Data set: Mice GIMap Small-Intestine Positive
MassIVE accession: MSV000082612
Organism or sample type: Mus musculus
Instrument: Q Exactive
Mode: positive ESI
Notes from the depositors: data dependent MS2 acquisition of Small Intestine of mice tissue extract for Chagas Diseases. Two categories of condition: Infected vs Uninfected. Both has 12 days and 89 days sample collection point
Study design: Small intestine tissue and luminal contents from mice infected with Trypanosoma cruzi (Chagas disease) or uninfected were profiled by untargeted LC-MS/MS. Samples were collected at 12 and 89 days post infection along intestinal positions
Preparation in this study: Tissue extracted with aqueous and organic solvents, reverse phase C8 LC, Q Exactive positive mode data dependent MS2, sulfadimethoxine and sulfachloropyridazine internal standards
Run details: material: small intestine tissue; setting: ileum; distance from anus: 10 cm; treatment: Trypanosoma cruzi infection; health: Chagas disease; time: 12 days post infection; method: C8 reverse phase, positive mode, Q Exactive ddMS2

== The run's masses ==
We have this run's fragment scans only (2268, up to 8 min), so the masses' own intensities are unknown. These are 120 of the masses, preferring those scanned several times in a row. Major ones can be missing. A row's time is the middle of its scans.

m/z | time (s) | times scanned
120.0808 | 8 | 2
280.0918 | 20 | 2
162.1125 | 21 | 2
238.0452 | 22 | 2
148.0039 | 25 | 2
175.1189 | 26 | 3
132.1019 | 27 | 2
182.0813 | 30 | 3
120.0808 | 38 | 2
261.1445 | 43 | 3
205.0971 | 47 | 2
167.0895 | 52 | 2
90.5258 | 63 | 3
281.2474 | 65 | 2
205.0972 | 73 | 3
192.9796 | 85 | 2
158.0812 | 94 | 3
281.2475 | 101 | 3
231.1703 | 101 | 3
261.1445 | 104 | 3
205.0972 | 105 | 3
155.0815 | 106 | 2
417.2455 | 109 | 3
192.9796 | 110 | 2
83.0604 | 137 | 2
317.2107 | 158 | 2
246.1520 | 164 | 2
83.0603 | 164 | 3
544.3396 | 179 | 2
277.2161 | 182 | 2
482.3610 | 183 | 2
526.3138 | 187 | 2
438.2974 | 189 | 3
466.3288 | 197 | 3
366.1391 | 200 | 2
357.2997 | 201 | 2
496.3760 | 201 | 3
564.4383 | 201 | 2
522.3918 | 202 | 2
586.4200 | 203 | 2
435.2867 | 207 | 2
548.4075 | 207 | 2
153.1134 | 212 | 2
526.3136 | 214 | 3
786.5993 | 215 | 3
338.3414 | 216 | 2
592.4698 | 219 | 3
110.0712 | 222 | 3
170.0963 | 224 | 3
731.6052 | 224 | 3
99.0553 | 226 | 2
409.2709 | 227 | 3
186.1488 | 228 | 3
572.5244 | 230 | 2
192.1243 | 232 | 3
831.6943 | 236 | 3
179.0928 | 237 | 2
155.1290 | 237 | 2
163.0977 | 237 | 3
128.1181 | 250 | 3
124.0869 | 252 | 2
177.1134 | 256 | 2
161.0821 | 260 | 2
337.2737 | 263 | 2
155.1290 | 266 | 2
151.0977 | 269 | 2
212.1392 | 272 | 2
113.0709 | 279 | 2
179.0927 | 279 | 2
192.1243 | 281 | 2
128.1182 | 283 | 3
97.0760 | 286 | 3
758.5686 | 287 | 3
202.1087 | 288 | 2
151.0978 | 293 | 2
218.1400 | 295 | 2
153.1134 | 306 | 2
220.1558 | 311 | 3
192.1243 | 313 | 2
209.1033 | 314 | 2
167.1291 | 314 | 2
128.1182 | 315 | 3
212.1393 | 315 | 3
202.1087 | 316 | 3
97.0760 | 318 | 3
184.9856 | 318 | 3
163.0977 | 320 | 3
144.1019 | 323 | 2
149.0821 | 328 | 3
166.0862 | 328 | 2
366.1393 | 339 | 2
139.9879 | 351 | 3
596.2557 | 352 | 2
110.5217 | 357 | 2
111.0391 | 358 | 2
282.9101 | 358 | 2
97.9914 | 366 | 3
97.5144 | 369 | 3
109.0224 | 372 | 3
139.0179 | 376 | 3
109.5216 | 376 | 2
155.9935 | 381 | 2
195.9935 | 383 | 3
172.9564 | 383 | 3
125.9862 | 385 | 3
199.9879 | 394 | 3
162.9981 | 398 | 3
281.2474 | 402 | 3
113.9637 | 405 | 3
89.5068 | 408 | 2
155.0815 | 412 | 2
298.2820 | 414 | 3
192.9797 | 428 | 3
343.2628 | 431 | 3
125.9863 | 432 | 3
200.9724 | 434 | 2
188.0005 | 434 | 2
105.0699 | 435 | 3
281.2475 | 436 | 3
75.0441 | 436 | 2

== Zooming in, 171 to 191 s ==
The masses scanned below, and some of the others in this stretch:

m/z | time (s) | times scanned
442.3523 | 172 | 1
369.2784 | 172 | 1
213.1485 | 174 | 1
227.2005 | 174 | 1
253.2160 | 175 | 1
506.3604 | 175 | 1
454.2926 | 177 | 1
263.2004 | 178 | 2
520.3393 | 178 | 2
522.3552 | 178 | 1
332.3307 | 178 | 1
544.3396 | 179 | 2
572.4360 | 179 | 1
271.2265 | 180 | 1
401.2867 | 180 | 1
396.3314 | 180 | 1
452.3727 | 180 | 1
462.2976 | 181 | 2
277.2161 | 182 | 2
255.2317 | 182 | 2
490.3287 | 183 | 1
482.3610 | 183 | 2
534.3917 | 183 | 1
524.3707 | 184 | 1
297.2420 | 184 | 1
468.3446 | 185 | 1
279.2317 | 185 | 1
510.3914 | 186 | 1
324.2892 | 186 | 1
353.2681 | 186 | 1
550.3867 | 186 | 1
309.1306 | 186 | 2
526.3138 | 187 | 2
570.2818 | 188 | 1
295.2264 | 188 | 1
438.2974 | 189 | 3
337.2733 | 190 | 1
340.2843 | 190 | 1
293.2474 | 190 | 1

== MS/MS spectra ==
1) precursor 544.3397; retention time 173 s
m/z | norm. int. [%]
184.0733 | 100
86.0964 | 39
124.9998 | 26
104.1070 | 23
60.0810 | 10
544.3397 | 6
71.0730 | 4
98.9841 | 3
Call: Fragment formulas: 184.0733 C5H15NO4P+, 86.0964 C5H12N+. LPC 20:4, C28H50NO7P, [M+H]+; lysophosphatidylcholine by its class-specific fragments. Double-bond position and branching are not determined.

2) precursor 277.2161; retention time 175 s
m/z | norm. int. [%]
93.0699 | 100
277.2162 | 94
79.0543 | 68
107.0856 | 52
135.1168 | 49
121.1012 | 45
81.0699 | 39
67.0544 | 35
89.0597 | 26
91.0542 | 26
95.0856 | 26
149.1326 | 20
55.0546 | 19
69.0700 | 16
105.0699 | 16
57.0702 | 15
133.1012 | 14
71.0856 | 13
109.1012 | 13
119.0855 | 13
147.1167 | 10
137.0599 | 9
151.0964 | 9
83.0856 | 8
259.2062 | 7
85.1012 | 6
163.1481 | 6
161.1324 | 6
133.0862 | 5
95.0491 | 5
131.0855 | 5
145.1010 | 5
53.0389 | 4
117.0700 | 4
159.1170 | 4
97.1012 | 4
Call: Fragment formulas: 135.1168 C10H15+, 107.0856 C8H11+, 93.0699 C7H9+, 79.0543 C6H7+. C18H30O3, seen as [M+H-H2O]+: FA 18:3;O. Only the carbons, unsaturation and extra oxygens of the chain are known.

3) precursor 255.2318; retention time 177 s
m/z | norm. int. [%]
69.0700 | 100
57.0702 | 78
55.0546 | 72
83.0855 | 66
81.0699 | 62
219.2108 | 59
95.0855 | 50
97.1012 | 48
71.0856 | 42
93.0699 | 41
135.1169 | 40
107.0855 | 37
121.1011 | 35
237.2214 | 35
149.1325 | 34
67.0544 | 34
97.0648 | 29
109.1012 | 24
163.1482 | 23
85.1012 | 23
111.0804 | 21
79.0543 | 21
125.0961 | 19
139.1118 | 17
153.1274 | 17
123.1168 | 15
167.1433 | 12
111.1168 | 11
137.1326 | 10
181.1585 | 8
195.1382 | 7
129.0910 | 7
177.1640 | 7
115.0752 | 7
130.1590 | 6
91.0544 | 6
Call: Peaks explained: 83.0855 C6H11+, 69.0700 C5H9+, 57.0702 C4H9+, 55.0546 C4H7+. Ion formula C16H31O2+; adduct and structure open.

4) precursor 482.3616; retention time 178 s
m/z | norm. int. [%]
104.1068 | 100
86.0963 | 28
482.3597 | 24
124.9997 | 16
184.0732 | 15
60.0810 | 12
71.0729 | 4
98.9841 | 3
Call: Fragment formulas: 184.0732 C5H15NO4P+, 124.9997 C2H6O4P+, 104.1068 C5H14NO+, 86.0963 C5H12N+. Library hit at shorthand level: LPC O-16:0 | C24H52NO6P | [M+H]+.

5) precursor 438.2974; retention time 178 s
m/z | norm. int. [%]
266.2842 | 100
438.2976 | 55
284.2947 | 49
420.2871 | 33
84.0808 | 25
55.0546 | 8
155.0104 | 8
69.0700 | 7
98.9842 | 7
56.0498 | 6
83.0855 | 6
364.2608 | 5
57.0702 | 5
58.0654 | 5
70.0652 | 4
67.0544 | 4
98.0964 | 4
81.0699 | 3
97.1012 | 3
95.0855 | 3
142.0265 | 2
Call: Losses: H2O (water) to 420.2871. LPE O-16:1, C21H44NO6P, [M+H]+ (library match).

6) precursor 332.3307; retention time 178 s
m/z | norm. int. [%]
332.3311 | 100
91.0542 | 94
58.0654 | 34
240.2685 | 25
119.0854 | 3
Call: Assigned ions: 240.2685 C16H34N+, 91.0542 C7H7+, 58.0654 C3H8N+. Ion formula C23H42N+; adduct and structure open.

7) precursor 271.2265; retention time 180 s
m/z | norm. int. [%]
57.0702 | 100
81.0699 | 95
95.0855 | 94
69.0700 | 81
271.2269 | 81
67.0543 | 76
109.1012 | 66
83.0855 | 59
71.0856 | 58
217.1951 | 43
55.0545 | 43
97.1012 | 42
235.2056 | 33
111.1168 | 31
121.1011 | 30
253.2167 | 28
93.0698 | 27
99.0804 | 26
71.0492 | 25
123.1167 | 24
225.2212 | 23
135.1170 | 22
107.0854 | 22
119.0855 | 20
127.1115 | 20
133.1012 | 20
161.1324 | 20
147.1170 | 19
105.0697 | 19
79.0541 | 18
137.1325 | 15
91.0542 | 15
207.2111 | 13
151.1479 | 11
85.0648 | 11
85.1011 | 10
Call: Peaks explained: 109.1012 C8H13+, 95.0855 C7H11+, 81.0699 C6H9+, 69.0700 C5H9+, 67.0543 C5H7+, 57.0702 C4H9+. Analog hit: FA 18:2;O | [M+H]+ | delta -26.0157 | -C2H2. So [M+H]+ of C16H30O3. Reads as C2H2 fewer. Treat the relationship as a lead only.

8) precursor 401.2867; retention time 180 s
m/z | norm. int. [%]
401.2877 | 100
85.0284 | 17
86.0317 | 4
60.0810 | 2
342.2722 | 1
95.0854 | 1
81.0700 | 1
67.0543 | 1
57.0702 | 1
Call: Likely formula C20H42O6 ([M+Na]+, ion C20H42NaO6+). Another ion of the same compound would help confirm this.

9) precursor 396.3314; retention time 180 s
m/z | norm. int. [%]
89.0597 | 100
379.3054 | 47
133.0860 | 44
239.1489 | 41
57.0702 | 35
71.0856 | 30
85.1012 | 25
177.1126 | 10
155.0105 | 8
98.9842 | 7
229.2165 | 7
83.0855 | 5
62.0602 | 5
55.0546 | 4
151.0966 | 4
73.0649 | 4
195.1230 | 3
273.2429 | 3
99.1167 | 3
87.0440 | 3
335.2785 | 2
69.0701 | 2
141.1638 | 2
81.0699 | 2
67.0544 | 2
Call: Appears at about the same time as scan 8, and the two masses fit one molecule, C20H42O6, as [M+Na]+ there and [M+NH4]+ here. Neutral losses: NH3 to 379.3054. Fragment formulas: 379.3054 C20H43O6+, 239.1489 C10H23O6+, 133.0860 C6H13O3+, 89.0597 C4H9O2+, 71.0856 C5H11+, 57.0702 C4H9+. [M+NH4]+ of C20H42O6; a weak lead is 2-[2-[2-[2-(2-decoxyethoxy)ethoxy]ethoxy]ethoxy]ethanol, CCCCCCCCCCOCCOCCOCCOCCOCCO or something close to it. Class: Organooxygen compounds.

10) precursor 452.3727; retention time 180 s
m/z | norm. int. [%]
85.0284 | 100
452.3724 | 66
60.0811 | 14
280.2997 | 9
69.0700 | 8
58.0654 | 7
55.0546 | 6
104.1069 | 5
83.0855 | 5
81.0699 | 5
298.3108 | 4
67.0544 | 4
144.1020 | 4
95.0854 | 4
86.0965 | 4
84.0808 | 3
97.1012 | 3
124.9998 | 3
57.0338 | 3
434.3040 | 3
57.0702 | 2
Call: Peaks explained: 85.0284 C4H5O2+, 60.0811 C3H10N+. Ion formula C27H50NO4+; adduct and structure open.

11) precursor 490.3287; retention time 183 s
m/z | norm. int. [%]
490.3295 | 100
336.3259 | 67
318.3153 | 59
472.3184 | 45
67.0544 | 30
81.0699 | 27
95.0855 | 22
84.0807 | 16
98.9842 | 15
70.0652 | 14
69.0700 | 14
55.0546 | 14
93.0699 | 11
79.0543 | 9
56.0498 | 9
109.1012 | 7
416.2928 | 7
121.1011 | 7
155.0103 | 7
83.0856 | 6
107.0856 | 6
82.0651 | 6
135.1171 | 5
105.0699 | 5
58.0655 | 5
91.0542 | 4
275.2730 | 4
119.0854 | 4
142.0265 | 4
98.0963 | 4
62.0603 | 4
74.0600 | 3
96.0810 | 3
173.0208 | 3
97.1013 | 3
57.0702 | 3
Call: Fragment formulas: 472.3184 C25H47NO5P+, 336.3259 C22H42NO+, 318.3153 C22H40N+. Likely formula C25H48NO6P ([M+H]+, ion C25H49NO6P+). Class: Glycerophospholipids.
Ranked candidates for C25H48NO6P [M+H]+:
- CCCCCC=CCC=CCC=CCCCCCCCNCCOP(=O)(O)OCC(O)CO (in silico) 6%
- other 94%

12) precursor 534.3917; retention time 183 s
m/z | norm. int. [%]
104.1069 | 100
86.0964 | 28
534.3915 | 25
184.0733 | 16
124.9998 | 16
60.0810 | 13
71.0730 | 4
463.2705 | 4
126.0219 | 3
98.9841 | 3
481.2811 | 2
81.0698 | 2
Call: Assigned ions: 104.1069 C5H14NO+, 86.0964 C5H12N+. Ion formula C28H57NO6P+; adduct and structure open.

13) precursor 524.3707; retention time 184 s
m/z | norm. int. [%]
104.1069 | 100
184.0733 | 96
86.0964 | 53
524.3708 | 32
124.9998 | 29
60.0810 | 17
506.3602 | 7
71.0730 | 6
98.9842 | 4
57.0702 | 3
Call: Lipid: LPC 18:0 (C26H54NO7P, [M+H]+). Branching and the place of the chain on the backbone are not determined.

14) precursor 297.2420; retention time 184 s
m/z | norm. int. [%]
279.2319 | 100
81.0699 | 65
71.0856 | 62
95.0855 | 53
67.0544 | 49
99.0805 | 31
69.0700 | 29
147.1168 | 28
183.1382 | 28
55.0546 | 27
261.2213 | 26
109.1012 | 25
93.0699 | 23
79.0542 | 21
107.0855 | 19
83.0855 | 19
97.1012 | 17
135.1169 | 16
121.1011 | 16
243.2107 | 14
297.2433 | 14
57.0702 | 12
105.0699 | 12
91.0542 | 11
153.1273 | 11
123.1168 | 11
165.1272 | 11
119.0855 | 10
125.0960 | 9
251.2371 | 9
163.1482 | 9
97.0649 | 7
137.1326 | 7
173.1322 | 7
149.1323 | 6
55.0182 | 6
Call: Fragment formulas: 279.2319 C18H31O2+, 81.0699 C6H9+. Ion formula C18H33O3+; adduct and structure open.

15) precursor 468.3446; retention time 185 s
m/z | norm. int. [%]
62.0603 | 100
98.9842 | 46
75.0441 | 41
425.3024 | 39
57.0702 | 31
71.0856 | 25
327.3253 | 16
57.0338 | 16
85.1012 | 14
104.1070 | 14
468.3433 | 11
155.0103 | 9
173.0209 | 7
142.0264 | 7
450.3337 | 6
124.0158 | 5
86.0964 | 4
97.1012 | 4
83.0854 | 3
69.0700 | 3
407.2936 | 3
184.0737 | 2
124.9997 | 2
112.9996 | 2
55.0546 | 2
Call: Assigned ions: 98.9842 H4O4P+, 62.0603 C2H8NO+. Ion formula C23H51NO6P+; adduct and structure open. May be an in-source fragment.

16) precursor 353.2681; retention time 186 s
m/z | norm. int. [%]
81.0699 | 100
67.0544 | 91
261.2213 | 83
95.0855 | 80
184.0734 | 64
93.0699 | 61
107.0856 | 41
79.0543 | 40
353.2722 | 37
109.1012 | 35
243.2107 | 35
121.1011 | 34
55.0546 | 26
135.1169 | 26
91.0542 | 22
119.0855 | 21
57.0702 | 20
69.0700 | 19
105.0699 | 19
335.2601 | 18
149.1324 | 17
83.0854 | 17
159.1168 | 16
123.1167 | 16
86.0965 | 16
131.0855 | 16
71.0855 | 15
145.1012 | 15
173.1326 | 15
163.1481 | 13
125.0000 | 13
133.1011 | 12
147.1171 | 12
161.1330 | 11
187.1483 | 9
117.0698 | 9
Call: Fragment formulas: 261.2213 C18H29O+, 107.0856 C8H11+, 95.0855 C7H11+, 93.0699 C7H9+, 81.0699 C6H9+, 67.0544 C5H7+. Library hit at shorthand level: MG 18:3 | C21H36O4 | [M+H]+.

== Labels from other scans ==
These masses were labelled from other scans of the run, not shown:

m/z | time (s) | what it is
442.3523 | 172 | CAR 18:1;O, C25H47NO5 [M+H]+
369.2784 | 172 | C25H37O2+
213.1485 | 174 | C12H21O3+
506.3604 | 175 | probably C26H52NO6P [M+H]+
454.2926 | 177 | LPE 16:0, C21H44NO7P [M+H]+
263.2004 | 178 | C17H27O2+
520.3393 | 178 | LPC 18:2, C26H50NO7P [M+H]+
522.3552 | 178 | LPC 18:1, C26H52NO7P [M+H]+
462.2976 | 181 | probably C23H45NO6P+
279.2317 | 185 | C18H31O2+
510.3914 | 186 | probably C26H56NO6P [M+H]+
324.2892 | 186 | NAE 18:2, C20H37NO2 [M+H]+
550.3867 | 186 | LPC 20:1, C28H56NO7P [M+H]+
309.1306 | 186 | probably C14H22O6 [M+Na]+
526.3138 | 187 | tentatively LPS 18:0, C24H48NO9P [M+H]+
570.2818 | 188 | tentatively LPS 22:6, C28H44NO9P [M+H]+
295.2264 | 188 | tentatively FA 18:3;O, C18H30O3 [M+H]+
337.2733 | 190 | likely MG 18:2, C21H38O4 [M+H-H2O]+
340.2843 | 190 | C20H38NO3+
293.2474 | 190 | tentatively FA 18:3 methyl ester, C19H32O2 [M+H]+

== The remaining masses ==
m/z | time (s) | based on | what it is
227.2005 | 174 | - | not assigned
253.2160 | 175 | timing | probably [M+H-H2O]+ of the molecule that gives 271.2265 (C16H30O3)
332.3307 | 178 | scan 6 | C23H42N+
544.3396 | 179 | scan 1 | LPC 20:4, C28H50NO7P [M+H]+
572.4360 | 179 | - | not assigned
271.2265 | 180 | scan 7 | probably C16H30O3 [M+H]+
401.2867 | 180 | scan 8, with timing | probably [M+Na]+ of the molecule that gives 396.3314 (C20H42O6), usually a lab contaminant
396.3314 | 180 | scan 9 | tentatively 2-[2-[2-[2-(2-decoxyethoxy)ethoxy]ethoxy]ethoxy]ethanol or an isomer, C20H42O6 [M+NH4]+, usually a lab contaminant
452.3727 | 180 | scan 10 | C27H50NO4+
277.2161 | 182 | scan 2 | putatively FA 18:3;O, C18H30O3 [M+H-H2O]+
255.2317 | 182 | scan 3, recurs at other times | C16H31O2+ (perhaps background, or a peak's tail)
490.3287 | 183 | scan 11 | probably C25H48NO6P [M+H]+
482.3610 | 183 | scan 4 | putatively LPC O-16:0, C24H52NO6P [M+H]+
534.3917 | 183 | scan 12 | C28H57NO6P+
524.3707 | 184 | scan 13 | LPC 18:0, C26H54NO7P [M+H]+
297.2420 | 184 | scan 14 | C18H33O3+
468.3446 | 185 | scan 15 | C23H51NO6P+
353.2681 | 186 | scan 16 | putatively MG 18:3, C21H36O4 [M+H]+
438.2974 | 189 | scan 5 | putatively LPE O-16:1, C21H44NO6P [M+H]+

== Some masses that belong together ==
- At 180 s, 2 masses probably come from one molecule, C16H30O3: 271.2265 [M+H]+ and 253.2160 [M+H-H2O]+.
- At 180 s, 2 masses probably come from one molecule, tentatively 2-[2-[2-[2-(2-decoxyethoxy)ethoxy]ethoxy]ethoxy]ethanol or an isomer (C20H42O6), usually a lab contaminant: 396.3314 [M+NH4]+ and 401.2867 [M+Na]+.